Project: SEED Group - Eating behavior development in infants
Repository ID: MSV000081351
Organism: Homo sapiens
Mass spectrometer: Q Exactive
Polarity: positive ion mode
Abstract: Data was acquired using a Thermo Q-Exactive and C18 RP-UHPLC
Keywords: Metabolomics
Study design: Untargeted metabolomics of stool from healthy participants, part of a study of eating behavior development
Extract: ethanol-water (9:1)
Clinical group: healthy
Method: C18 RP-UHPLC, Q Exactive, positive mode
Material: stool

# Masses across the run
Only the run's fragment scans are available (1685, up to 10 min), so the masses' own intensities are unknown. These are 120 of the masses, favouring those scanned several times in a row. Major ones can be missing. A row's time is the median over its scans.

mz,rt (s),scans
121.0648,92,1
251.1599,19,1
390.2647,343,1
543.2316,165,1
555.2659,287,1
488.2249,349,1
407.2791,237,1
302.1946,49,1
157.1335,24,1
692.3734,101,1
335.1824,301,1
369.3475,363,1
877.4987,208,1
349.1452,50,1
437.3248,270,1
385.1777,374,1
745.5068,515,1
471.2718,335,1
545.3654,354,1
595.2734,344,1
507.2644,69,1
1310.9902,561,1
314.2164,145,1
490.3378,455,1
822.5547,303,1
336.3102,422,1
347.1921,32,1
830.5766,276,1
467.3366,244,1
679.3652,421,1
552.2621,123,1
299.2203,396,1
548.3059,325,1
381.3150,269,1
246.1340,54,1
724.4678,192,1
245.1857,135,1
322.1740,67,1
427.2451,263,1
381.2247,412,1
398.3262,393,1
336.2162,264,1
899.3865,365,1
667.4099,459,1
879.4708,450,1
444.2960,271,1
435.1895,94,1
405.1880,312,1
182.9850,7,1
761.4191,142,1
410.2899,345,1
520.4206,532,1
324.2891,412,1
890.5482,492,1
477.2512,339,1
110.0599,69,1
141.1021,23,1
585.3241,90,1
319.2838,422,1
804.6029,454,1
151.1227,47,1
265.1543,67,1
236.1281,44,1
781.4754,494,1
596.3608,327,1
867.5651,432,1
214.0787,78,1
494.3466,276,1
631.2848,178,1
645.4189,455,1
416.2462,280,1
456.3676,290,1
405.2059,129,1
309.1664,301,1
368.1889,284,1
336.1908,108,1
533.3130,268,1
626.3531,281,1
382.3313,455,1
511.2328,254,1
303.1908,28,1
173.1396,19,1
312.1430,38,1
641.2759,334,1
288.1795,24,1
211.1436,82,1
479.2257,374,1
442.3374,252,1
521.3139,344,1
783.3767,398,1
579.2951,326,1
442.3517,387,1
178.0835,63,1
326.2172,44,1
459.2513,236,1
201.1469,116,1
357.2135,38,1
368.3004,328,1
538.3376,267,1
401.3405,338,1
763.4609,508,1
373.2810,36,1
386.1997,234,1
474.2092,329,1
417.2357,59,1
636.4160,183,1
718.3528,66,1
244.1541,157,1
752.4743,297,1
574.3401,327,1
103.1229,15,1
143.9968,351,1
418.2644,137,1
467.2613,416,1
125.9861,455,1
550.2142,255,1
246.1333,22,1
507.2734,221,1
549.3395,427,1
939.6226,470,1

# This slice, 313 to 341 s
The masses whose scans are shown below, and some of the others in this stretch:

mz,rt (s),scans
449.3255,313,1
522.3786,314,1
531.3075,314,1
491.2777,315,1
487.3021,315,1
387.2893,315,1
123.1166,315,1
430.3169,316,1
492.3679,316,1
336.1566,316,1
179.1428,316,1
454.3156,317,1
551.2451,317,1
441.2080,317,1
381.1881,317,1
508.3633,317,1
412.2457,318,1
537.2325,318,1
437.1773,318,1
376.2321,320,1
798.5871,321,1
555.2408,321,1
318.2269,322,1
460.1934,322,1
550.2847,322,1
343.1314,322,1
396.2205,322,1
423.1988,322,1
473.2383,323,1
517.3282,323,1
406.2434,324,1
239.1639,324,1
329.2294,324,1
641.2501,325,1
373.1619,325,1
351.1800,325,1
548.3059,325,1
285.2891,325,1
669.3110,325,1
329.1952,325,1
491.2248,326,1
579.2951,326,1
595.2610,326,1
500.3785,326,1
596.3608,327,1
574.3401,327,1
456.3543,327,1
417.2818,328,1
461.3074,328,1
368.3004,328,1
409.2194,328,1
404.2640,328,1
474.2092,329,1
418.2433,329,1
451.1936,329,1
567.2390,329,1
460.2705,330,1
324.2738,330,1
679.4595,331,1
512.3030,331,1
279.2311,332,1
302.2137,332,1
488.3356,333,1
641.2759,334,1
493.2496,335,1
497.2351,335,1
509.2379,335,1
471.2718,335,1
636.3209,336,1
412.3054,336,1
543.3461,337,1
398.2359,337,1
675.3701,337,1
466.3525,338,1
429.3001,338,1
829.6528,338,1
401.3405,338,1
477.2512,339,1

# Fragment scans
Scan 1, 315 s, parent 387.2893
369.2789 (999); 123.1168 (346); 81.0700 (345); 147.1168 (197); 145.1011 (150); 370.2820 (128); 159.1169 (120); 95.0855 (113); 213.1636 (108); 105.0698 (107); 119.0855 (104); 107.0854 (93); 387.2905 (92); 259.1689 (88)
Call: The ion is C25H39O3+.
Assigned peaks: 81.0700: C6H9+; 95.0855: C7H11+; 105.0698: C8H9+; 107.0854: C8H11+; 119.0855: C9H11+; 123.1168: C9H15+; 145.1011: C11H13+; 147.1168: C11H15+; 159.1169: C12H15+; 213.1636: C16H21+; 259.1689: C17H23O2+; 369.2789: C25H37O2+ (loss of H2O); 387.2905: C25H39O3+ precursor

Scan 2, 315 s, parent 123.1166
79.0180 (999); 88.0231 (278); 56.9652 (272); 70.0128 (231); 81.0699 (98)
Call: Ion formula probably C9H15+. Much of the strong signal is not assigned to this ion.

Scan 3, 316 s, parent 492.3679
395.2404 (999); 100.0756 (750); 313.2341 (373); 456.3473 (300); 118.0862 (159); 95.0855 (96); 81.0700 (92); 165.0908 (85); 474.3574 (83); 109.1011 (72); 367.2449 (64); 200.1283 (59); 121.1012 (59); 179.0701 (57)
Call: The ion is C29H50NO5+. Much of the strong signal is not assigned to this ion.

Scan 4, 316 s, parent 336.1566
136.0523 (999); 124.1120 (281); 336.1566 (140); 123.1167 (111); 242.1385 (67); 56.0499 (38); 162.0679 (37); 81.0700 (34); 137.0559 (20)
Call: Ion formula probably C15H27ClNO5+.
Assigned peaks: 123.1167: C9H15+; 124.1120: C8H14N+; 136.0523: C5H11ClNO+; 242.1385: C12H20NO4+ (loss of C3H7ClO); 336.1566: C15H27ClNO5+ precursor
Structure candidates for C15H26ClNO5 [M+H]+, most likely first: 15% CC1(C)CC(OC(=O)CCC(=O)O)CC(C)(C)N1OCCCl (in silico); 85% not listed

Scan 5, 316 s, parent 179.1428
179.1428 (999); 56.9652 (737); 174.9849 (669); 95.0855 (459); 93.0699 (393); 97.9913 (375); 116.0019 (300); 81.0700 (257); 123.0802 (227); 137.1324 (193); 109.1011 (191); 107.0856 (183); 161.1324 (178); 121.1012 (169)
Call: The ion is C12H19O+.
Assigned peaks: 81.0700: C6H9+ (loss of C6H10O); 93.0699: C7H9+ (loss of C5H10O); 95.0855: C7H11+ (loss of C5H8O); 107.0856: C8H11+ (loss of C4H8O); 109.1011: C8H13+ (loss of C4H6O); 123.0802: C8H11O+ (loss of C4H8); 137.1324: C10H17+ (loss of C2H2O); 161.1324: C12H17+ (loss of H2O); 179.1428: C12H19O+ precursor

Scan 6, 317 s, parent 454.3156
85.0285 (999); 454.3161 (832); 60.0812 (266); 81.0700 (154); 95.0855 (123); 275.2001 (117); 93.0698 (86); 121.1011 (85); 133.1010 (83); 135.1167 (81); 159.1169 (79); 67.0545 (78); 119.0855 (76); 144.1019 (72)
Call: acylcarnitine; CAR 18:3;O2; C25H43NO6; [M+H]+. Only the carbons, unsaturation and extra oxygens of the chain are known.
Assigned peaks: 60.0812: C3H10N+; 67.0545: C5H7+; 81.0700: C6H9+; 85.0285: C4H5O2+; 93.0698: C7H9+; 95.0855: C7H11+; 119.0855: C9H11+; 133.1010: C10H13+; 135.1167: C10H15+; 144.1019: C7H14NO2+; 159.1169: C12H15+; 275.2001: C18H27O2+; 454.3161: C25H44NO6+ precursor

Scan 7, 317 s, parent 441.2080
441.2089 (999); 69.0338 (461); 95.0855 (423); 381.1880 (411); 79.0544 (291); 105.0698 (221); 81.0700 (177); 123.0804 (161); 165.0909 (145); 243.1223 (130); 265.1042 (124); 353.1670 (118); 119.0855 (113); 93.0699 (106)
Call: C20H34NaO9+; most likely C20H34O9 as [M+Na]+. No structure assigned.
Assigned peaks: 69.0338: C4H5O+; 79.0544: C6H7+; 81.0700: C6H9+; 93.0699: C7H9+; 95.0855: C7H11+; 105.0698: C8H9+; 119.0855: C9H11+; 123.0804: C8H11O+; 165.0909: C10H13O2+; 243.1223: C12H19O5+; 265.1042: C12H18NaO5+; 381.1880: C18H30NaO7+ (loss of C2H4O2); 441.2089: C20H34NaO9+ precursor

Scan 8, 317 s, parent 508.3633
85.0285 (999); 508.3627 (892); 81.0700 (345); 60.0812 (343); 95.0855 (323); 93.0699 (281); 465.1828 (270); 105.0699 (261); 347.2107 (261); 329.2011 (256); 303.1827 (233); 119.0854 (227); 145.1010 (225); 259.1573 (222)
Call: Lipid: CAR 22:4;O2 (C29H49NO6, [M+H]+). Only the carbons, unsaturation and extra oxygens of the chain are known.
Assigned peaks: 60.0812: C3H10N+; 81.0700: C6H9+; 85.0285: C4H5O2+; 93.0699: C7H9+; 95.0855: C7H11+; 105.0699: C8H9+; 119.0854: C9H11+; 145.1010: C11H13+; 259.1573: C16H21NO2+•; 303.1827: C18H25NO3+•; 508.3627: C29H50NO6+ precursor

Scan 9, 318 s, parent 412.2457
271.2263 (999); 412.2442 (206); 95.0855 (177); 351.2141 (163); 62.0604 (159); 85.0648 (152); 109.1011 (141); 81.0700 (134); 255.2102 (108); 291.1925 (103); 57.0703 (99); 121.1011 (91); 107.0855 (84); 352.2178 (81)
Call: Fragments are those of a lysophosphatidylethanolamine. Mass fits LPE 13:0, C18H38NO7P, as [M+H]+. The spectrum gives chain length, not branching or attachment site.
Assigned peaks: 57.0703: C4H9+; 62.0604: C2H8NO+; 81.0700: C6H9+; 85.0648: C5H9O+; 95.0855: C7H11+; 107.0855: C8H11+; 109.1011: C8H13+; 271.2263: C16H31O3+; 412.2442: C18H39NO7P+ precursor

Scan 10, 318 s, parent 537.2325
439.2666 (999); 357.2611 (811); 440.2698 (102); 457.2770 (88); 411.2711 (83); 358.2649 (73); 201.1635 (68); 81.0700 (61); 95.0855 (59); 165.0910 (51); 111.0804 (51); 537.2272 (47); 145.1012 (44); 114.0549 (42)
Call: C22H42NaO11S+; most likely C22H42O11S as [M+Na]+. No structure assigned.
Assigned peaks: 81.0700: C6H9+; 95.0855: C7H11+; 111.0804: C7H11O+; 145.1012: C11H13+; 165.0910: C10H13O2+; 201.1635: C15H21+; 357.2611: C18H38NaO5+; 411.2711: C21H40NaO6+; 439.2666: C22H40NaO7+ (loss of H2O4S); 457.2770: C22H42NaO8+ (loss of SO3)
Structure candidates for C22H42O11S [M+Na]+, most likely first: 10% CCCCCCCCCCOCCOCCOCCOCCOC(=O)CC(C(=O)O)S(=O)(=O)O (in silico); 6% CCCCCCCCCCOCCOCCOCCOCCOC(=O)C(CC(=O)O)S(=O)(=O)O (in silico); 4% O=C(CC(C(=O)O)S(=O)(=O)O)OCCCCCCCCCCCCOCCOCCOCCO; 80% not listed

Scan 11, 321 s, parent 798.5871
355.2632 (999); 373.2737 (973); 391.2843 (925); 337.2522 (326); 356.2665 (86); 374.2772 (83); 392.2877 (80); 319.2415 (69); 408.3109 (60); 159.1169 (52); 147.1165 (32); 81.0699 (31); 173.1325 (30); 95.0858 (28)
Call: Ion formula probably C48H80NO8+. This ion alone may not settle the call.
Assigned peaks: 159.1169: C12H15+; 319.2415: C24H31+; 337.2522: C24H33O+; 355.2632: C24H35O2+; 373.2737: C24H37O3+; 391.2843: C24H39O4+; 408.3109: C24H42NO4+

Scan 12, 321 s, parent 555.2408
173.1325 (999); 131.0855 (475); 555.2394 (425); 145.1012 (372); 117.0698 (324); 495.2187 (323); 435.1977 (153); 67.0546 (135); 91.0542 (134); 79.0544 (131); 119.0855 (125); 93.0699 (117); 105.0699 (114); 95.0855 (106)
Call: C25H40NaO12+; most likely C25H40O12 as [M+Na]+. No structure assigned. This ion alone may not settle the call.
Assigned peaks: 67.0546: C5H7+; 79.0544: C6H7+; 91.0542: C7H7+; 93.0699: C7H9+; 95.0855: C7H11+; 105.0699: C8H9+; 117.0698: C9H9+; 119.0855: C9H11+; 131.0855: C10H11+; 145.1012: C11H13+; 173.1325: C13H17+; 435.1977: C21H32NaO8+; 495.2187: C23H36NaO10+ (loss of C2H4O2); 555.2394: C25H40NaO12+ precursor

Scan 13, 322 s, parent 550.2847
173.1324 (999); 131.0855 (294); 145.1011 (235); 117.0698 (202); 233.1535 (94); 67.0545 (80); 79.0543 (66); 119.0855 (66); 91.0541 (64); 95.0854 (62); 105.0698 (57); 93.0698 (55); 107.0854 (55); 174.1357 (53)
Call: Appears at about the same time as scan 12, and the two masses fit one molecule, C25H40O12, as [M+Na]+ there and [M+NH4]+ here. The ion is then C25H44NO12+.
Assigned peaks: 67.0545: C5H7+; 79.0543: C6H7+; 91.0541: C7H7+; 93.0698: C7H9+; 95.0854: C7H11+; 105.0698: C8H9+; 107.0854: C8H11+; 117.0698: C9H9+; 119.0855: C9H11+; 131.0855: C10H11+; 145.1011: C11H13+; 173.1324: C13H17+; 233.1535: C15H21O2+

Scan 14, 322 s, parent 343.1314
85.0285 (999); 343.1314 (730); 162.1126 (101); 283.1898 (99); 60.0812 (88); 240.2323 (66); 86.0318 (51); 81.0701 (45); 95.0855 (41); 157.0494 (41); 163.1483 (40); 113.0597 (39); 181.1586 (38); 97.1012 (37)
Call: Small ions: 162.1126 C7H16NO3+, 85.0285 C4H5O2+, 60.0812 C3H10N+. Possible markers: 85.0285 (the acylcarnitine marker). Candidate ion formulas, none certain: C15H23N2O5S+, score 0.09. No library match.

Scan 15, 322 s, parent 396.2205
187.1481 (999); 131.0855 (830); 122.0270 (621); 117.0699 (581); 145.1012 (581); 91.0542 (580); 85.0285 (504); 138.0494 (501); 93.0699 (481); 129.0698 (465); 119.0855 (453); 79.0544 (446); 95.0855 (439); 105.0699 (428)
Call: C21H34NO4S+; most likely C21H33NO4S as [M+H]+. No structure assigned. A better scan would help confirm this.
Assigned peaks: 79.0544: C6H7+; 85.0285: C4H5O2+; 91.0542: C7H7+; 93.0699: C7H9+; 95.0855: C7H11+; 105.0699: C8H9+; 117.0699: C9H9+; 119.0855: C9H11+; 122.0270: C3H8NO2S+; 129.0698: C10H9+; 131.0855: C10H11+; 138.0494: C8H10S+•; 145.1012: C11H13+; 187.1481: C14H19+

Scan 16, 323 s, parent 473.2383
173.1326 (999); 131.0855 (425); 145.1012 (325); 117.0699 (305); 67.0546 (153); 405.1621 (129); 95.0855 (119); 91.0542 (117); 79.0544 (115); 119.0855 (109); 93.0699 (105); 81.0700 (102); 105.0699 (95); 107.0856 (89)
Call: The ion is C23H37O10+.
Assigned peaks: 67.0546: C5H7+; 79.0544: C6H7+; 81.0700: C6H9+; 91.0542: C7H7+; 93.0699: C7H9+; 95.0855: C7H11+; 105.0699: C8H9+; 107.0856: C8H11+; 117.0699: C9H9+; 119.0855: C9H11+; 131.0855: C10H11+; 145.1012: C11H13+; 173.1326: C13H17+

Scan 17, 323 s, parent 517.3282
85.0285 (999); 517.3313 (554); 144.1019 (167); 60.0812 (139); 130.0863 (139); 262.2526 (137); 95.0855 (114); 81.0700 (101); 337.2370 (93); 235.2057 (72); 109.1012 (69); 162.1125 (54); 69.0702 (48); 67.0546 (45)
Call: Small ions: 162.1125 C7H16NO3+, 144.1019 C7H14NO2+, 130.0863 C6H12NO2+, 109.1012 C8H13+, 95.0855 C7H11+, 85.0285 C4H5O2+, 81.0700 C6H9+, 60.0812 C3H10N+. Possible markers: 85.0285 (the acylcarnitine marker). No formula scored well. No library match.

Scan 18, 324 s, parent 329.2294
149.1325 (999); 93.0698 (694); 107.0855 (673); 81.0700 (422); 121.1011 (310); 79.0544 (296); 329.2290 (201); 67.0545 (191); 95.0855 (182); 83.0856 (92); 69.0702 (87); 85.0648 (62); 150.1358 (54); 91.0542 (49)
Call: C16H34NaO5+; most likely C16H34O5 as [M+Na]+. No structure assigned. This ion alone may not settle the call.
Assigned peaks: 67.0545: C5H7+; 69.0702: C5H9+; 79.0544: C6H7+; 81.0700: C6H9+; 83.0856: C6H11+; 85.0648: C5H9O+; 91.0542: C7H7+; 93.0698: C7H9+; 95.0855: C7H11+; 107.0855: C8H11+; 149.1325: C11H17+; 329.2290: C16H34NaO5+ precursor

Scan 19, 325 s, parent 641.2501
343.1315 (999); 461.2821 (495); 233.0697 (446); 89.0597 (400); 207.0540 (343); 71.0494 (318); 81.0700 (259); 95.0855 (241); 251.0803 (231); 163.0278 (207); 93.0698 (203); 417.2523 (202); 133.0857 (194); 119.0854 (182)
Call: Small ions: 133.0857 C6H13O3+, 119.0854 C9H11+, 95.0855 C7H11+, 93.0698 C7H9+, 89.0597 C4H9O2+, 81.0700 C6H9+, 71.0494 C4H7O+. Possible markers: 133.0857 (polyethylene glycol unit), 89.0597 (polyethylene glycol unit). No formula scored well. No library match.

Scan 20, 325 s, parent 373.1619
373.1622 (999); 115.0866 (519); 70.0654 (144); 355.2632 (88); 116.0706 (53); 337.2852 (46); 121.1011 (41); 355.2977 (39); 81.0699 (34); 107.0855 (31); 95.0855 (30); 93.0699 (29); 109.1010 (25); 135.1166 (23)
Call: Small ions: 116.0706 C5H10NO2+, 115.0866 C5H11N2O+, 107.0855 C8H11+, 95.0855 C7H11+, 93.0699 C7H9+, 81.0699 C6H9+, 70.0654 C4H8N+. Possible markers: 70.0654 (proline immonium). No formula scored well. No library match.

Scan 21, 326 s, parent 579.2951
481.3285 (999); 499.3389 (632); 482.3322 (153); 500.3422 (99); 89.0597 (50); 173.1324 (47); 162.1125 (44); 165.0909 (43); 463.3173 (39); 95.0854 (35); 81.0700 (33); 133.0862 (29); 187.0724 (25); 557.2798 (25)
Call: C29H48NaO8S+; most likely C29H48O8S as [M+Na]+. No structure assigned.
Assigned peaks: 165.0909: C10H13O2+; 173.1324: C13H17+; 481.3285: C29H46NaO4+ (loss of H2O4S); 499.3389: C29H48NaO5+ (loss of SO3)

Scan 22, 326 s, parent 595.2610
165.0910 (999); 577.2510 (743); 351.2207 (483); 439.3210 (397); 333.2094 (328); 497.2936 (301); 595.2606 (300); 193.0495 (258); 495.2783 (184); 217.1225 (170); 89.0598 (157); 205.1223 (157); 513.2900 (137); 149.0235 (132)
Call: Neutral losses: H2O to 577.2510. Small ions: 89.0598 C4H9O2+. Possible markers: 89.0598 (polyethylene glycol unit). No formula scored well. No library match.

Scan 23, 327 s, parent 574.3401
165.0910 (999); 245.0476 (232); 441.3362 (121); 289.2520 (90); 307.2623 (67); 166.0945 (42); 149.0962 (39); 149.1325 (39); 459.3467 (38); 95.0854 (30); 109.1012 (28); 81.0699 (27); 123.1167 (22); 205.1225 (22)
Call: Elutes with scan 21, and the two masses fit one molecule, C29H48O8S, as [M+Na]+ there and [M+NH4]+ here. The ion is then C29H52NO8S+.
Assigned peaks: 165.0910: C10H13O2+; 245.0476: C10H13O5S+; 289.2520: C20H33O+; 307.2623: C20H35O2+
Structure candidates for C29H48O8S [M+NH4]+, most likely first: 16% Cc1c(C)c2c(c(C)c1OS(=O)(=O)O)CCC(C)(CCCC(C)CCCC(C)(O)CCCC(C)C(=O)O)O2 (in silico); 84% not listed

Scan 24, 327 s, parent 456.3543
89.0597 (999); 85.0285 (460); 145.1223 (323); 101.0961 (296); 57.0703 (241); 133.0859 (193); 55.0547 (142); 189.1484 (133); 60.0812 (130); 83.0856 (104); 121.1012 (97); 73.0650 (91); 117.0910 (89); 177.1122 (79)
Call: C22H50NO8+; most likely C22H46O8 as [M+NH4]+. No structure assigned. A better scan would help confirm this.
Assigned peaks: 55.0547: C4H7+; 57.0703: C4H9+; 73.0650: C4H9O+; 83.0856: C6H11+; 85.0285: C4H5O2+; 89.0597: C4H9O2+; 101.0961: C6H13O+; 117.0910: C6H13O2+; 133.0859: C6H13O3+; 145.1223: C8H17O2+; 177.1122: C8H17O4+; 189.1484: C10H21O3+
Structure candidates for C22H46O8 [M+NH4]+, most likely first: 16% CCCCCCCCOCCOCCOCCOCCOCCOCCOCCO; 84% not listed

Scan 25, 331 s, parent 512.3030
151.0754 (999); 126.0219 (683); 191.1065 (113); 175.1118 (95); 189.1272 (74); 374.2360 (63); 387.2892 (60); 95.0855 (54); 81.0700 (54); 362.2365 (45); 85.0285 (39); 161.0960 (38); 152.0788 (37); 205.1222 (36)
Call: C27H46NO6S+; most likely C27H45NO6S as [M+H]+. No structure assigned.
Assigned peaks: 81.0700: C6H9+; 95.0855: C7H11+; 126.0219: C2H8NO3S+; 151.0754: C9H11O2+; 175.1118: C12H15O+; 189.1272: C13H17O+; 191.1065: C12H15O2+; 362.2365: C18H36NO4S+; 374.2360: C19H36NO4S+; 387.2892: C25H39O3+
Structure candidates for C27H45NO6S [M+H]+, most likely first: 17% Cc1c(O)cc2c(c1C)OC(C)(CCCC(C)CCCC(C)CCC(=O)NCCS(=O)(=O)O)CC2 (in silico); 83% not listed

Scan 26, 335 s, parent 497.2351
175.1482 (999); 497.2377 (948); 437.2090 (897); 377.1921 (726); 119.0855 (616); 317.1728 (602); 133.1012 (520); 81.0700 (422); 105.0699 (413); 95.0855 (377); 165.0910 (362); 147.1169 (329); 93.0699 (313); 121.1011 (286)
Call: Neutral losses: C6H12O6 to 317.1728. Small ions: 165.0910 C10H13O2+, 147.1169 C11H15+, 133.1012 C10H13+, 119.0855 C9H11+, 105.0699 C8H9+, 95.0855 C7H11+, 93.0699 C7H9+, 81.0700 C6H9+. No formula scored well. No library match.

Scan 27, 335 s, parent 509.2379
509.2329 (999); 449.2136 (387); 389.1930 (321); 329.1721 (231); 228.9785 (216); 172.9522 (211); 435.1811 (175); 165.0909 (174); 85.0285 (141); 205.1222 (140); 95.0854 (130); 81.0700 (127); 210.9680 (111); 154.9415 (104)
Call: C24H38NaO10+; most likely C24H38O10 as [M+Na]+. No structure assigned.
Assigned peaks: 81.0700: C6H9+; 85.0285: C4H5O2+; 95.0854: C7H11+; 165.0909: C10H13O2+; 205.1222: C13H17O2+; 329.1721: C18H26NaO4+; 389.1930: C20H30NaO6+; 449.2136: C22H34NaO8+ (loss of C2H4O2); 509.2329: C24H38NaO10+ precursor

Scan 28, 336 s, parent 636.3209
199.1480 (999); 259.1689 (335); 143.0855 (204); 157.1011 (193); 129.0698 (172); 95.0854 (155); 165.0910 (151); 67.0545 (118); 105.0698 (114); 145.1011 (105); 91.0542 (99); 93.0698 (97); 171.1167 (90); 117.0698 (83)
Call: Small ions: 171.1167 C13H15+, 157.1011 C12H13+, 145.1011 C11H13+, 143.0855 C11H11+, 129.0698 C10H9+, 117.0698 C9H9+, 105.0698 C8H9+, 95.0854 C7H11+, 93.0698 C7H9+, 91.0542 C7H7+, 67.0545 C5H7+. Candidate ion formulas, none certain: C29H50NO14+, score 0.40. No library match.

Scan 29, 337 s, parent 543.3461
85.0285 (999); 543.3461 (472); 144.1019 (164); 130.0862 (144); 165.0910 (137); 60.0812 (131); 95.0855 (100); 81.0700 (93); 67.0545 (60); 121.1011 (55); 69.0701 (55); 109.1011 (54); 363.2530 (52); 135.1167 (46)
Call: Candidate ion formulas, none certain: C28H51N2O6S+, score 0.66. Assuming C28H51N2O6S+: fragments: 363.2530 C22H35O4+, 165.0910 C10H13O2+, 144.1019 C7H14NO2+, 135.1167 C10H15+, 130.0862 C6H12NO2+, 109.1011 C8H13+, 95.0855 C7H11+, 85.0285 C4H5O2+, 81.0700 C6H9+, 69.0701 C5H9+, 67.0545 C5H7+, 60.0812 C3H10N+. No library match.

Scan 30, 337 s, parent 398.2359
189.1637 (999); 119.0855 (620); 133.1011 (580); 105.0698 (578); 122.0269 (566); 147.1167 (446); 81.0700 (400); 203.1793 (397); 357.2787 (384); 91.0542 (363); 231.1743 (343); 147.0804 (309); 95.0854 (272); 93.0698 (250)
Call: The ion is C21H36NO4S+. A better scan would help confirm this.
Assigned peaks: 81.0700: C6H9+; 91.0542: C7H7+; 93.0698: C7H9+; 95.0854: C7H11+; 105.0698: C8H9+; 119.0855: C9H11+; 122.0269: C3H8NO2S+; 133.1011: C10H13+; 147.0804: C10H11O+; 147.1167: C11H15+; 189.1637: C14H21+; 203.1793: C15H23+; 231.1743: C16H23O+

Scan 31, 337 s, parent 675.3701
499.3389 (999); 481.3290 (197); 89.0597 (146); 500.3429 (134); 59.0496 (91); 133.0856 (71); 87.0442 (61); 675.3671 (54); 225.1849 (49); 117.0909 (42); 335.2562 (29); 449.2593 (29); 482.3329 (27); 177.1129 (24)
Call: Ion formula probably C35H56NaO11+.
Assigned peaks: 59.0496: C3H7O+; 87.0442: C4H7O2+; 89.0597: C4H9O2+; 117.0909: C6H13O2+; 133.0856: C6H13O3+; 225.1849: C14H25O2+; 481.3290: C29H46NaO4+; 499.3389: C29H48NaO5+; 675.3671: C35H56NaO11+ precursor

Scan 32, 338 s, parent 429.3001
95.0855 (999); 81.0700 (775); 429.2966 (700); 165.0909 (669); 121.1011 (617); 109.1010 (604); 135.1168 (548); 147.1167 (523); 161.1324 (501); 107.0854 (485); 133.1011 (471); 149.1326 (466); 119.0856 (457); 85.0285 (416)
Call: Small ions: 161.1324 C12H17+, 149.1326 C11H17+, 147.1167 C11H15+, 135.1168 C10H15+, 133.1011 C10H13+, 119.0856 C9H11+, 109.1010 C8H13+, 107.0854 C8H11+, 95.0855 C7H11+, 85.0285 C4H5O2+, 81.0700 C6H9+. No formula scored well. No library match.

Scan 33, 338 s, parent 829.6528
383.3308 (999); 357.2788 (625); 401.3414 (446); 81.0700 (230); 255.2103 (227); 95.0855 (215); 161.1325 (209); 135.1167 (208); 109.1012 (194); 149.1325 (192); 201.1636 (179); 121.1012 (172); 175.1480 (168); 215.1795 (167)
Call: Small ions: 161.1325 C12H17+, 149.1325 C11H17+, 135.1167 C10H15+, 109.1012 C8H13+, 95.0855 C7H11+, 81.0700 C6H9+. No formula scored well. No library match.

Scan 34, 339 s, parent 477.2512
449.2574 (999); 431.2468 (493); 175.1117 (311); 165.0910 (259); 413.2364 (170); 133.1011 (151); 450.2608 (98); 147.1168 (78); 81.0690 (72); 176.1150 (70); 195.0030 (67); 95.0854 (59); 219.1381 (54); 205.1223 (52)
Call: Neutral losses: CO to 449.2574, CH2O2 to 431.2468, CH2O2 + H2O to 413.2364. Candidate ion formulas, none certain: C25H38N2O5P+, score 0.63; C26H38ClN2O4+, score 0.09. Top candidate: [M+H]+ of C25H37N2O5P. Assuming C25H38N2O5P+: assigned product ions: 449.2574 C24H38N2O4P+, 431.2468 C24H36N2O3P+, 219.1381 C14H19O2+, 205.1223 C13H17O2+, 175.1117 C12H15O+, 165.0910 C10H13O2+, 147.1168 C11H15+, 133.1011 C10H13+, 95.0854 C7H11+, 81.0690 C6H9+. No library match.

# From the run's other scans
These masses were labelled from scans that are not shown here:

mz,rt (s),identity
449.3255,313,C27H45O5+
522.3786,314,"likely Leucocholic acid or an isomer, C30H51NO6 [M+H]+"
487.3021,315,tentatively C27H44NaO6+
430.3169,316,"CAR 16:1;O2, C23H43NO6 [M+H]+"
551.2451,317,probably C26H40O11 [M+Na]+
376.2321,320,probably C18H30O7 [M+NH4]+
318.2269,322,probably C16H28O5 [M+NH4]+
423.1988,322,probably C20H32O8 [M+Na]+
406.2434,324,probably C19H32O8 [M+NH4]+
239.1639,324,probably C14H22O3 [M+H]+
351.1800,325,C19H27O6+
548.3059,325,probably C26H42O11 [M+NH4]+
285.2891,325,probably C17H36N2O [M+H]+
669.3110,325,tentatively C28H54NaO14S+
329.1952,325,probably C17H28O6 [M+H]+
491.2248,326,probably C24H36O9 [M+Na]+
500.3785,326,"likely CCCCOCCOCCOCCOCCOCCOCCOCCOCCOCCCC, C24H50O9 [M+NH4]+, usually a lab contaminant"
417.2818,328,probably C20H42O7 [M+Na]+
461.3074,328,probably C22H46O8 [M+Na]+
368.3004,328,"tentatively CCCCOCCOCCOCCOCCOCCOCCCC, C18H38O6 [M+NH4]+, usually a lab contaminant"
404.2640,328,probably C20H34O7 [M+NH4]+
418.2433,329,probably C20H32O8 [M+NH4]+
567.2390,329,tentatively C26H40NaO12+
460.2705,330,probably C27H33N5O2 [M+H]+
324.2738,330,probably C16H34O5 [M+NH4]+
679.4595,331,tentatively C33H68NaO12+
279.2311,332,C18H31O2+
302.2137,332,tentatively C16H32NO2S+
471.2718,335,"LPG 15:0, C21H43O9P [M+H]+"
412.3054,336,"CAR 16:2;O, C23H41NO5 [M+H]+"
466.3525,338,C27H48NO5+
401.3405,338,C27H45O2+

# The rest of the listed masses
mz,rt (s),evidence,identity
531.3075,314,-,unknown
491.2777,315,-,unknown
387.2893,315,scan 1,C25H39O3+
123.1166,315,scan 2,tentatively C9H15+ (the spectrum may be mixed)
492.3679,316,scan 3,probably C29H50NO5+ (the spectrum may be mixed)
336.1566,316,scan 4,tentatively C15H27ClNO5+
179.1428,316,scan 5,C12H19O+
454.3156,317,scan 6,"CAR 18:3;O2, C25H43NO6 [M+H]+"
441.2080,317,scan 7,probably C20H34O9 [M+Na]+
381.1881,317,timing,probably [M+Na]+ of the molecule that gives 376.2321 (C18H30O7)
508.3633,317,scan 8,"CAR 22:4;O2, C29H49NO6 [M+H]+"
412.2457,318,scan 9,"LPE 13:0, C18H38NO7P [M+H]+"
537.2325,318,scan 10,probably C22H42O11S [M+Na]+
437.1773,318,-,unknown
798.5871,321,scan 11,tentatively C48H80NO8+
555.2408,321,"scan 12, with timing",probably [M+Na]+ of the molecule that gives 550.2847 (C25H40O12)
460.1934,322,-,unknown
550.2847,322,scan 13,probably C25H40O12 [M+NH4]+
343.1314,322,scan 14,unknown
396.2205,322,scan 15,probably C21H33NO4S [M+H]+
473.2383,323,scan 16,C23H37O10+
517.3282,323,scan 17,unknown
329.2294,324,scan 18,probably C16H34O5 [M+Na]+
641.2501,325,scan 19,unknown
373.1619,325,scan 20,unknown
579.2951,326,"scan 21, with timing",probably [M+Na]+ of the molecule that gives 574.3401 (C29H48O8S)
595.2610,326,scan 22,unknown
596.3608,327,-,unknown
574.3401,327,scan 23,probably C29H48O8S [M+NH4]+
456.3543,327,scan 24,probably C22H46O8 [M+NH4]+
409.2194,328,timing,probably [M+Na]+ of the molecule that gives 404.2640 (C20H34O7)
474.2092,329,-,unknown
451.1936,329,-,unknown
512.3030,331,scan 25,probably C27H45NO6S [M+H]+
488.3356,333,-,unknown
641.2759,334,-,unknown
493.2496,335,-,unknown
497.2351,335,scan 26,unknown
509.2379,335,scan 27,probably C24H38O10 [M+Na]+
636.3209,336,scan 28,unknown
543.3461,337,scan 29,unknown
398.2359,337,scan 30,probably C21H36NO4S+
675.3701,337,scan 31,tentatively C35H56NaO11+
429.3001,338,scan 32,unknown
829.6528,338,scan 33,unknown
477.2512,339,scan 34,unknown

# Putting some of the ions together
- At 320 s, 2 masses probably come from one molecule, C18H30O7: 376.2321 [M+NH4]+ and 381.1881 [M+Na]+.
- At 322 s, 2 masses probably come from one molecule, C25H40O12: 550.2847 [M+NH4]+ and 555.2408 [M+Na]+.
- At 327 s, 2 masses probably come from one molecule, C29H48O8S: 574.3401 [M+NH4]+ and 579.2951 [M+Na]+.
- At 328 s, 2 masses probably come from one molecule, C20H34O7: 404.2640 [M+NH4]+ and 409.2194 [M+Na]+.